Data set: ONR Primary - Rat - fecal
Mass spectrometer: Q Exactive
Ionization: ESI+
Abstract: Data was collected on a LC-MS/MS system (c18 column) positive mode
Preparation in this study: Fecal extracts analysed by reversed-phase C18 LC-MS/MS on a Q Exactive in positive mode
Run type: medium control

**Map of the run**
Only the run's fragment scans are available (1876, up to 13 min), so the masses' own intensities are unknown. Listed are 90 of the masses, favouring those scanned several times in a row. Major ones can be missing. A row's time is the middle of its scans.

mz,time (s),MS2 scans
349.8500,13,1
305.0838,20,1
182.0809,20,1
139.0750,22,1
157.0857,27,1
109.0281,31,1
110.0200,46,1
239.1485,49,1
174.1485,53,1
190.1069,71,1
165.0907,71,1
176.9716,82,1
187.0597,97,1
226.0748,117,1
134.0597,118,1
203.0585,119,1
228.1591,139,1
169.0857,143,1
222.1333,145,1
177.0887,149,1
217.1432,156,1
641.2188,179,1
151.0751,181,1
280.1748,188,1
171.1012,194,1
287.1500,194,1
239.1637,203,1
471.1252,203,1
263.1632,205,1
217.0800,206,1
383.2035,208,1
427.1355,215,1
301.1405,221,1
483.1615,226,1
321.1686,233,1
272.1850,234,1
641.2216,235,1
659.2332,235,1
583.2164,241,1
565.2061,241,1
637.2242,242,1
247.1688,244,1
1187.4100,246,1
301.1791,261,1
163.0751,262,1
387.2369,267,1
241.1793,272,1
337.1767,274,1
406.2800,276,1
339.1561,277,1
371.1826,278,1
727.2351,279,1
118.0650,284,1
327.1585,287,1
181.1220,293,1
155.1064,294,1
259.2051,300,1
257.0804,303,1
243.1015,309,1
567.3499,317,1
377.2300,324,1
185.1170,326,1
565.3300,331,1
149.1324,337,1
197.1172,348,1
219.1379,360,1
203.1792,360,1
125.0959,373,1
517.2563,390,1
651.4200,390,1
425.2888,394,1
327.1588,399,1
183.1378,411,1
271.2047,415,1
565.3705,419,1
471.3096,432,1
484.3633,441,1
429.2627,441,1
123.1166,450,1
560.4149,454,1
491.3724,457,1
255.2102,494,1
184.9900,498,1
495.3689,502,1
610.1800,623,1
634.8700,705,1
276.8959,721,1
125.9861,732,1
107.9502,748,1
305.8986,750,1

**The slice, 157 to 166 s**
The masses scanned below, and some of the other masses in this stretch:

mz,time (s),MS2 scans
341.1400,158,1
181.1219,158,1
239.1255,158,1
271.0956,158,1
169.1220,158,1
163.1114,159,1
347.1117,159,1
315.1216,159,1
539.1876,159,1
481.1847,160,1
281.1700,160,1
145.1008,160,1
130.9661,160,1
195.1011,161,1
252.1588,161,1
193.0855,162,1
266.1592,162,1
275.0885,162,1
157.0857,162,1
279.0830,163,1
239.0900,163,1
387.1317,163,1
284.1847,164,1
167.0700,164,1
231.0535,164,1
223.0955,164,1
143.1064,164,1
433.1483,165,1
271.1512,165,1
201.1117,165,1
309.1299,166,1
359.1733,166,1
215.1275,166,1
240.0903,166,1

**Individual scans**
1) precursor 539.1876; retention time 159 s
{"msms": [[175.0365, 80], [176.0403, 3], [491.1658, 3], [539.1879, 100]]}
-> Tentative composition C27H32NaO10+.
Peak assignments:
  m/z 175.0365 C8H8NaO3+
  m/z 539.1879 C27H32NaO10+ (precursor)
Chance of each structure for C27H32O10 [M+Na]+:
  29% COc1cc(C(O)C(CO)Oc2ccc(C(O)C(CO)c3ccc(O)c(OC)c3)cc2OC)ccc1O
  71% something else

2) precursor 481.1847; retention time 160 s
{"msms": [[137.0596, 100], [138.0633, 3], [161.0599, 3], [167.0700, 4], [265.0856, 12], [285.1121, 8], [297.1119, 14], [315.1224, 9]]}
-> Tentative composition C27H29O8+.
Peak assignments:
  m/z 137.0596 C8H9O2+
  m/z 265.0856 C17H13O3+
  m/z 285.1121 C17H17O4+
  m/z 297.1119 C18H17O4+
  m/z 315.1224 C18H19O5+

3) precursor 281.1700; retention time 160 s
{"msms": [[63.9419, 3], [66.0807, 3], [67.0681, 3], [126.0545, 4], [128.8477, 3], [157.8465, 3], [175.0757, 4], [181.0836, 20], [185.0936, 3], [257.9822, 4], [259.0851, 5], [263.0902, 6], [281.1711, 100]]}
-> Tentative composition C11H25N2O6+. Possibly formed in the source.

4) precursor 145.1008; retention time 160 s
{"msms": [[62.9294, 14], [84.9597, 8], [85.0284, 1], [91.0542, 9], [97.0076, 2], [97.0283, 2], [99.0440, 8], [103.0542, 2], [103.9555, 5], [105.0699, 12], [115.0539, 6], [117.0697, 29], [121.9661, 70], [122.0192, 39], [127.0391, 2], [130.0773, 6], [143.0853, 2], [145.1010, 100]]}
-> Tentative composition C11H13+. Possibly formed in the source.

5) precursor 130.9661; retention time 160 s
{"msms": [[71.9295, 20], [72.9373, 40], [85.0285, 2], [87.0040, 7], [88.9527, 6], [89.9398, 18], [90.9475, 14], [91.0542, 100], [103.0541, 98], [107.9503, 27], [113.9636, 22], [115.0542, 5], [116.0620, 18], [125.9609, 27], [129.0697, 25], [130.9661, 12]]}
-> Reads as inorganic or metal-containing ion.

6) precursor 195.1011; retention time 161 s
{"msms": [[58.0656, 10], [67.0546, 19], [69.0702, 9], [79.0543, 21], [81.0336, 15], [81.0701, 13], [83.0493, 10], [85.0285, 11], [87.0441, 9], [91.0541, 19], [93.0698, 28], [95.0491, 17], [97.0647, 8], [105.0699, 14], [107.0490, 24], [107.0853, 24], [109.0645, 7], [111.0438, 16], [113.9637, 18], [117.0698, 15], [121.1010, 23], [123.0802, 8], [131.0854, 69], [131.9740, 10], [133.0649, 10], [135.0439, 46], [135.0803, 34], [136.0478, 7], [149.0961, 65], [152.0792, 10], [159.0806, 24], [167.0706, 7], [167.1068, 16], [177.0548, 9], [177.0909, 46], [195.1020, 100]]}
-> The ion is C11H15O3+.
Peak assignments:
  m/z 67.0546 C5H7+
  m/z 69.0702 C5H9+
  m/z 79.0543 C6H7+
  m/z 81.0336 C5H5O+
  m/z 81.0701 C6H9+
  m/z 83.0493 C5H7O+
  m/z 85.0285 C4H5O2+
  m/z 87.0441 C4H7O2+
  m/z 91.0541 C7H7+
  m/z 93.0698 C7H9+
  m/z 95.0491 C6H7O+
  m/z 97.0647 C6H9O+ (C5H6O2 lost)
  m/z 105.0699 C8H9+ (C3H6O3 lost)
  m/z 107.0490 C7H7O+ (C4H8O2 lost)
  m/z 107.0853 C8H11+ (C3H4O3 lost)
  m/z 109.0645 C7H9O+ (C4H6O2 lost)
  m/z 111.0438 C6H7O2+ (C5H8O lost)
  m/z 117.0698 C9H9+ (C2H6O3 lost)
  m/z 121.1010 C9H13+ (C2H2O3 lost)
  m/z 123.0802 C8H11O+ (C3H4O2 lost)
  m/z 131.0854 C10H11+ (CH2O2 + H2O lost)
  m/z 133.0649 C9H9O+ (C2H6O2 lost)
  m/z 135.0439 C8H7O2+ (C3H8O lost)
  m/z 135.0803 C9H11O+ (C2H4O2 lost)
  m/z 149.0961 C10H13O+ (CH2O2 lost)
  m/z 159.0806 C11H11O+ (2 H2O lost)
  m/z 167.0706 C9H11O3+ (C2H4 lost)
  m/z 167.1068 C10H15O2+ (CO lost)
  m/z 177.0909 C11H13O2+ (H2O lost)
  m/z 195.1020 C11H15O3+ (precursor)

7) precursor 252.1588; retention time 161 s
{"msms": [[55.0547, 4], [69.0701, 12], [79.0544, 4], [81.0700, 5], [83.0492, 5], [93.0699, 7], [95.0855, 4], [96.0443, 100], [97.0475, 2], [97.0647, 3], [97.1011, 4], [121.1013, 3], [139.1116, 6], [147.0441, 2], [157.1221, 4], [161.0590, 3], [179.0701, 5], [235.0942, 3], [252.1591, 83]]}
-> C14H22NO3+; most likely C14H21NO3 as [M+H]+. No structure assigned.
Peak assignments:
  m/z 55.0547 C4H7+
  m/z 69.0701 C5H9+
  m/z 81.0700 C6H9+
  m/z 83.0492 C5H7O+
  m/z 93.0699 C7H9+
  m/z 96.0443 C5H6NO+
  m/z 97.1011 C7H13+
  m/z 139.1116 C9H15O+
  m/z 157.1221 C9H17O2+ (C5H5NO lost)
  m/z 179.0701 C10H11O3+ (C4H11N lost)
  m/z 252.1591 C14H22NO3+ (precursor)

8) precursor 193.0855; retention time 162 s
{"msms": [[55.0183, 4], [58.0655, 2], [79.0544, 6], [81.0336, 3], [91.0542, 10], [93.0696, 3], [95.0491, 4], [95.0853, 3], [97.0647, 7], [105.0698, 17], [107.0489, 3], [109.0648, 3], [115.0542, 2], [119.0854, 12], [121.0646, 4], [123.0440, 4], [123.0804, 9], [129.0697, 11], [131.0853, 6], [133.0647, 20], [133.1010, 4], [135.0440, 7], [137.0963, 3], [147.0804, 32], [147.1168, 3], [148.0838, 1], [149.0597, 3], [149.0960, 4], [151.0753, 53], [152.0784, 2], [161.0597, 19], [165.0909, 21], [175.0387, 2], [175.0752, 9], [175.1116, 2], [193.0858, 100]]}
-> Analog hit: 7,8-dihydroxy-3,5,7-trimethyl-8H-isochromen-6-one | CC1=CC2=C(C)C(=O)C(C)(O)C(O)C2=CO1 | [M+H-H2O]+ | delta -12.0000 | -C. That gives C11H13O3+. Treat the relationship as a lead only.
Peak assignments:
  m/z 79.0544 C6H7+
  m/z 91.0542 C7H7+
  m/z 93.0696 C7H9+
  m/z 95.0491 C6H7O+ (C5H6O2 lost)
  m/z 95.0853 C7H11+ (C4H2O3 lost)
  m/z 105.0698 C8H9+ (C3H4O3 lost)
  m/z 107.0489 C7H7O+ (C4H6O2 lost)
  m/z 109.0648 C7H9O+ (C4H4O2 lost)
  m/z 115.0542 C9H7+ (C2H6O3 lost)
  m/z 119.0854 C9H11+ (C2H2O3 lost)
  m/z 121.0646 C8H9O+ (C3H4O2 lost)
  m/z 123.0804 C8H11O+ (C3H2O2 lost)
  m/z 129.0697 C10H9+ (CH2O2 + H2O lost)
  m/z 131.0853 C10H11+ (CH2O3 lost)
  m/z 133.0647 C9H9O+ (C2H4O2 lost)
  m/z 135.0440 C8H7O2+ (C3H6O lost)
  m/z 137.0963 C9H13O+ (C2O2 lost)
  m/z 147.0804 C10H11O+ (CH2O2 lost)
  m/z 149.0597 C9H9O2+ (C2H4O lost)
  m/z 149.0960 C10H13O+ (CO2 lost)
  m/z 151.0753 C9H11O2+ (C2H2O lost)
  m/z 161.0597 C10H9O2+ (CH4O lost)
  m/z 165.0909 C10H13O2+ (CO lost)
  m/z 175.0752 C11H11O2+ (H2O lost)
  m/z 193.0858 C11H13O3+ (precursor)

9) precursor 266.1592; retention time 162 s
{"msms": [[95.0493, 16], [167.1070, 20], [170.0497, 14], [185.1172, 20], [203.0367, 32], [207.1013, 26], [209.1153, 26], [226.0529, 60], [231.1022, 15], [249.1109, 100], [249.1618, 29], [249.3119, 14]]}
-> Fragments with one fitting formula: 95.0493 C6H7O+.

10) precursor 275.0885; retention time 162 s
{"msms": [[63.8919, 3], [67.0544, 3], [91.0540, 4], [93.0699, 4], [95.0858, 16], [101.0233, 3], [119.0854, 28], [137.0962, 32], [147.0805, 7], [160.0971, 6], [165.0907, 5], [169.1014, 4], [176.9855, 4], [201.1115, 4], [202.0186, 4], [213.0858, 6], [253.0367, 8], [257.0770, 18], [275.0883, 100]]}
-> Tentative composition C13H16NaO5+.
Peak assignments:
  m/z 67.0544 C5H7+
  m/z 91.0540 C7H7+
  m/z 93.0699 C7H9+
  m/z 95.0858 C7H11+
  m/z 101.0233 C4H5O3+
  m/z 119.0854 C9H11+
  m/z 137.0962 C9H13O+
  m/z 147.0805 C10H11O+
  m/z 165.0907 C10H13O2+
  m/z 275.0883 C13H16NaO5+ (precursor)

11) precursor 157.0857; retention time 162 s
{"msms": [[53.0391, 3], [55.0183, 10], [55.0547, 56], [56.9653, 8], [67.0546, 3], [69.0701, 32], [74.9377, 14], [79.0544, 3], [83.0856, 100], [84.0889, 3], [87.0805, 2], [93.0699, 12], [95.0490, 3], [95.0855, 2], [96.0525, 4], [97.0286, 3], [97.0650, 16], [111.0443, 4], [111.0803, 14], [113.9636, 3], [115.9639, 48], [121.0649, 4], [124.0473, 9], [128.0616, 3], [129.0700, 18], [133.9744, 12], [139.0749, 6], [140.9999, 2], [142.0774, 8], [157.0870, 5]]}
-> The ion is C8H13O3+.
Peak assignments:
  m/z 55.0183 C3H3O+
  m/z 55.0547 C4H7+
  m/z 69.0701 C5H9+ (C3H4O3 lost)
  m/z 83.0856 C6H11+ (C2H2O3 lost)
  m/z 93.0699 C7H9+ (CH2O2 + H2O lost)
  m/z 97.0650 C6H9O+ (C2H4O2 lost)
  m/z 111.0803 C7H11O+ (CH2O2 lost)
  m/z 139.0749 C8H11O2+ (H2O lost)
  m/z 157.0870 C8H13O3+ (precursor)

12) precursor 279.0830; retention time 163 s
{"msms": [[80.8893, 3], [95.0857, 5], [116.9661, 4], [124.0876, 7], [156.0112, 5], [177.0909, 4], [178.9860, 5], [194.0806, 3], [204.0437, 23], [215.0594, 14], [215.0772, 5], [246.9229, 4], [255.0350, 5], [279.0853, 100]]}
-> Tentative composition C12H16NaO6+. Another ion of the same compound would help confirm this.

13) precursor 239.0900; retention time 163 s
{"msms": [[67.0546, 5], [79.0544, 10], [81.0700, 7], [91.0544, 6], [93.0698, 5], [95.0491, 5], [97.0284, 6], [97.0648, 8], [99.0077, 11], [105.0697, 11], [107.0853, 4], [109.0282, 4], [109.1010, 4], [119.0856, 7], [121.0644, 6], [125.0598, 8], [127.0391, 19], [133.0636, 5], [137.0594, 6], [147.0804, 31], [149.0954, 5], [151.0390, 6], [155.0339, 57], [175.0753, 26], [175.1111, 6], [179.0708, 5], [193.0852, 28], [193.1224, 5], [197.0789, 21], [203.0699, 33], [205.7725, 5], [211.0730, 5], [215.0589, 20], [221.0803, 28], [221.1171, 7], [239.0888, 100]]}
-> Mass differences fit H2O to 221.0803, 2 H2O to 203.0699, CH2O2 to 193.0852, CH2O2 + H2O to 175.0753. Fragments with one fitting formula: 155.0339 C7H7O4+, 127.0391 C6H7O3+, 125.0598 C7H9O2+, 121.0644 C8H9O+, 119.0856 C9H11+, 109.1010 C8H13+, 109.0282 C6H5O2+, 107.0853 C8H11+, 105.0697 C8H9+, 99.0077 C4H3O3+, 97.0648 C6H9O+, 97.0284 C5H5O2+, 95.0491 C6H7O+, 93.0698 C7H9+, 91.0544 C7H7+, 81.0700 C6H9+, 79.0544 C6H7+, 67.0546 C5H7+. Ranked ion formulas (unconfirmed): C6H16N4O4P+ 0.08.

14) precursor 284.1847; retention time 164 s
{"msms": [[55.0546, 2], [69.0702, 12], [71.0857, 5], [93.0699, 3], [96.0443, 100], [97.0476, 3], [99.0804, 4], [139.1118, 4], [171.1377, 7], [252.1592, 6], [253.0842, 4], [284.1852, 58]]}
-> Tentative composition C15H26NO4+.
Peak assignments:
  m/z 69.0702 C5H9+
  m/z 71.0857 C5H11+
  m/z 96.0443 C5H6NO+
  m/z 99.0804 C6H11O+
  m/z 139.1118 C9H15O+
  m/z 171.1377 C10H19O2+
  m/z 252.1592 C14H22NO3+ (CH4O lost)
  m/z 284.1852 C15H26NO4+ (precursor)

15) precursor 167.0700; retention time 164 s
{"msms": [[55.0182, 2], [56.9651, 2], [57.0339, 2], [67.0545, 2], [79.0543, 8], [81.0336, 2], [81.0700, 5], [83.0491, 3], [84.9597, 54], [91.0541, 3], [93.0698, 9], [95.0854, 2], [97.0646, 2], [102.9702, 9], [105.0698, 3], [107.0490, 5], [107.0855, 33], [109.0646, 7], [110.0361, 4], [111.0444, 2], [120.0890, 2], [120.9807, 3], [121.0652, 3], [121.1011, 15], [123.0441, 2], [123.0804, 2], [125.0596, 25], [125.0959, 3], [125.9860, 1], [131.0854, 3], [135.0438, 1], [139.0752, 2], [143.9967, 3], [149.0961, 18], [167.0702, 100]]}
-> C9H11O3+; most likely C9H10O3 as [M+H]+. No structure assigned.

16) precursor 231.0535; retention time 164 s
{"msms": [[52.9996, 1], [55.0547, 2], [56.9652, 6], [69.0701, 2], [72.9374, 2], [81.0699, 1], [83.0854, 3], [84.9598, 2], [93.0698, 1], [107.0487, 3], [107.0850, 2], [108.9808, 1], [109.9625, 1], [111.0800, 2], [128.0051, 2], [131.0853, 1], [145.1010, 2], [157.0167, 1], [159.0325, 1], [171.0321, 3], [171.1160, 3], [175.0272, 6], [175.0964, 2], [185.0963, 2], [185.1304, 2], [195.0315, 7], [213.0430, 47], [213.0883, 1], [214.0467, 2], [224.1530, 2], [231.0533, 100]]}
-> Reads as metal adduct ion.

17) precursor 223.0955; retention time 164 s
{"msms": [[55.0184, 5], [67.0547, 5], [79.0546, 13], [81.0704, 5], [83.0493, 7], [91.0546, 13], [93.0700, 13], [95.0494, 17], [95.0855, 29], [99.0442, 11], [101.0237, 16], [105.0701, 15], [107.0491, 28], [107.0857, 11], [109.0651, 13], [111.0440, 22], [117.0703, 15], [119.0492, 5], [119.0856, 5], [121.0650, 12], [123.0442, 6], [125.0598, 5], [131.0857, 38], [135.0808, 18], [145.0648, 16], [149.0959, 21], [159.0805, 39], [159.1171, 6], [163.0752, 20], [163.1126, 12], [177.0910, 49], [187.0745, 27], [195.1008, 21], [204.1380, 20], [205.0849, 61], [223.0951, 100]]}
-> The ion is C12H15O4+.
Peak assignments:
  m/z 55.0184 C3H3O+
  m/z 67.0547 C5H7+
  m/z 79.0546 C6H7+
  m/z 81.0704 C6H9+
  m/z 83.0493 C5H7O+
  m/z 91.0546 C7H7+
  m/z 93.0700 C7H9+
  m/z 95.0494 C6H7O+
  m/z 95.0855 C7H11+
  m/z 99.0442 C5H7O2+
  m/z 101.0237 C4H5O3+
  m/z 105.0701 C8H9+
  m/z 107.0491 C7H7O+
  m/z 107.0857 C8H11+
  m/z 109.0651 C7H9O+
  m/z 111.0440 C6H7O2+
  m/z 117.0703 C9H9+
  m/z 119.0492 C8H7O+
  m/z 119.0856 C9H11+
  m/z 121.0650 C8H9O+
  m/z 123.0442 C7H7O2+
  m/z 125.0598 C7H9O2+ (C5H6O2 lost)
  m/z 131.0857 C10H11+ (C2H4O4 lost)
  m/z 135.0808 C9H11O+ (C3H4O3 lost)
  m/z 145.0648 C10H9O+ (C2H6O3 lost)
  m/z 149.0959 C10H13O+ (C2H2O3 lost)
  m/z 159.0805 C11H11O+ (CH2O2 + H2O lost)
  m/z 163.0752 C10H11O2+ (C2H4O2 lost)
  m/z 177.0910 C11H13O2+ (CH2O2 lost)
  m/z 187.0745 C12H11O2+ (2 H2O lost)
  m/z 195.1008 C11H15O3+ (CO lost)
  m/z 205.0849 C12H13O3+ (H2O lost)
  m/z 223.0951 C12H15O4+ (precursor)

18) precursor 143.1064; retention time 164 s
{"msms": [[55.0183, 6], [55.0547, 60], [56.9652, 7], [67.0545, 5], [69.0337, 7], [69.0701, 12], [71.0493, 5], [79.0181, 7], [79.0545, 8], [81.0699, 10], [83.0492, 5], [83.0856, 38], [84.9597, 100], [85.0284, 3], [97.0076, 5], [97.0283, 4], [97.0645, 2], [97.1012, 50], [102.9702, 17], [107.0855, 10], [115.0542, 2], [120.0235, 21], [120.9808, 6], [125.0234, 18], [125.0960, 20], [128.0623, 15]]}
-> C8H15O2+; most likely C8H14O2 as [M+H]+. No structure assigned.
Peak assignments:
  m/z 55.0183 C3H3O+ (C5H12O lost)
  m/z 55.0547 C4H7+ (C4H8O2 lost)
  m/z 67.0545 C5H7+ (C3H8O2 lost)
  m/z 69.0337 C4H5O+ (C4H10O lost)
  m/z 69.0701 C5H9+ (C3H6O2 lost)
  m/z 71.0493 C4H7O+ (C4H8O lost)
  m/z 79.0545 C6H7+
  m/z 81.0699 C6H9+ (C2H6O2 lost)
  m/z 83.0492 C5H7O+ (C3H8O lost)
  m/z 83.0856 C6H11+ (C2H4O2 lost)
  m/z 97.1012 C7H13+ (CH2O2 lost)
  m/z 107.0855 C8H11+ (2 H2O lost)
  m/z 125.0960 C8H13O+ (H2O lost)
Chance of each structure for C8H14O2 [M+H]+:
  22% CCCC1CCCC(=O)O1
  8% gamma-Octanolactone, CCCCC1CCC(=O)O1
  3% 4,7-dimethyloxepan-2-one, CC1CCC(C)OC(=O)C1
  67% something else

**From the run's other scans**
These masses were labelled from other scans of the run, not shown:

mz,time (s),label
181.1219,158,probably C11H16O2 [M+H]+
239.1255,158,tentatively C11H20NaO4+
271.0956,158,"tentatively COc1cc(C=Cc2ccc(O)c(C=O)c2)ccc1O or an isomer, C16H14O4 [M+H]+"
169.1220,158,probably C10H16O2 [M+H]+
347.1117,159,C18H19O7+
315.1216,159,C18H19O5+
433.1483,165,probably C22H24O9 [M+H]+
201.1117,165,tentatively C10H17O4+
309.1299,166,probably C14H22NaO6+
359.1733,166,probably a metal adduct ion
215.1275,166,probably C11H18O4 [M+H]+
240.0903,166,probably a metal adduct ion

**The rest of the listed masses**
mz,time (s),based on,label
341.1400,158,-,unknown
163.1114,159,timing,probably [M+H-H2O]+ of the molecule that gives 181.1219 (C11H16O2)
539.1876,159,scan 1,tentatively C27H32NaO10+
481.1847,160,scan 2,tentatively C27H29O8+
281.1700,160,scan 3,tentatively C11H25N2O6+
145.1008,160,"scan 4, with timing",probably [M+H-2H2O]+ of the molecule that gives 181.1219 (C11H16O2)
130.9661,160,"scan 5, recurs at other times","probably an inorganic or metal-containing ion (perhaps background, or a peak's tail)"
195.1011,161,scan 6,C11H15O3+
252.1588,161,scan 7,probably C14H21NO3 [M+H]+
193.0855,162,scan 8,C11H13O3+
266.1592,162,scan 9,unknown
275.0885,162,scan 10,tentatively C13H16NaO5+
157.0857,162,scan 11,C8H13O3+
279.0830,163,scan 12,tentatively C12H16NaO6+
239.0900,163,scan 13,unknown
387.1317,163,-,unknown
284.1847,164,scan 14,tentatively C15H26NO4+
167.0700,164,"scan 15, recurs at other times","probably C9H10O3 [M+H]+ (perhaps background, or a peak's tail)"
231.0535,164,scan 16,probably a metal adduct ion
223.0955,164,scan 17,C12H15O4+
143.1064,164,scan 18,probably C8H14O2 [M+H]+
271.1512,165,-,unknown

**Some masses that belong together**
- At 158 s, 3 masses probably come from one molecule, C11H16O2: 181.1219 [M+H]+, 163.1114 [M+H-H2O]+ and 145.1008 [M+H-2H2O]+.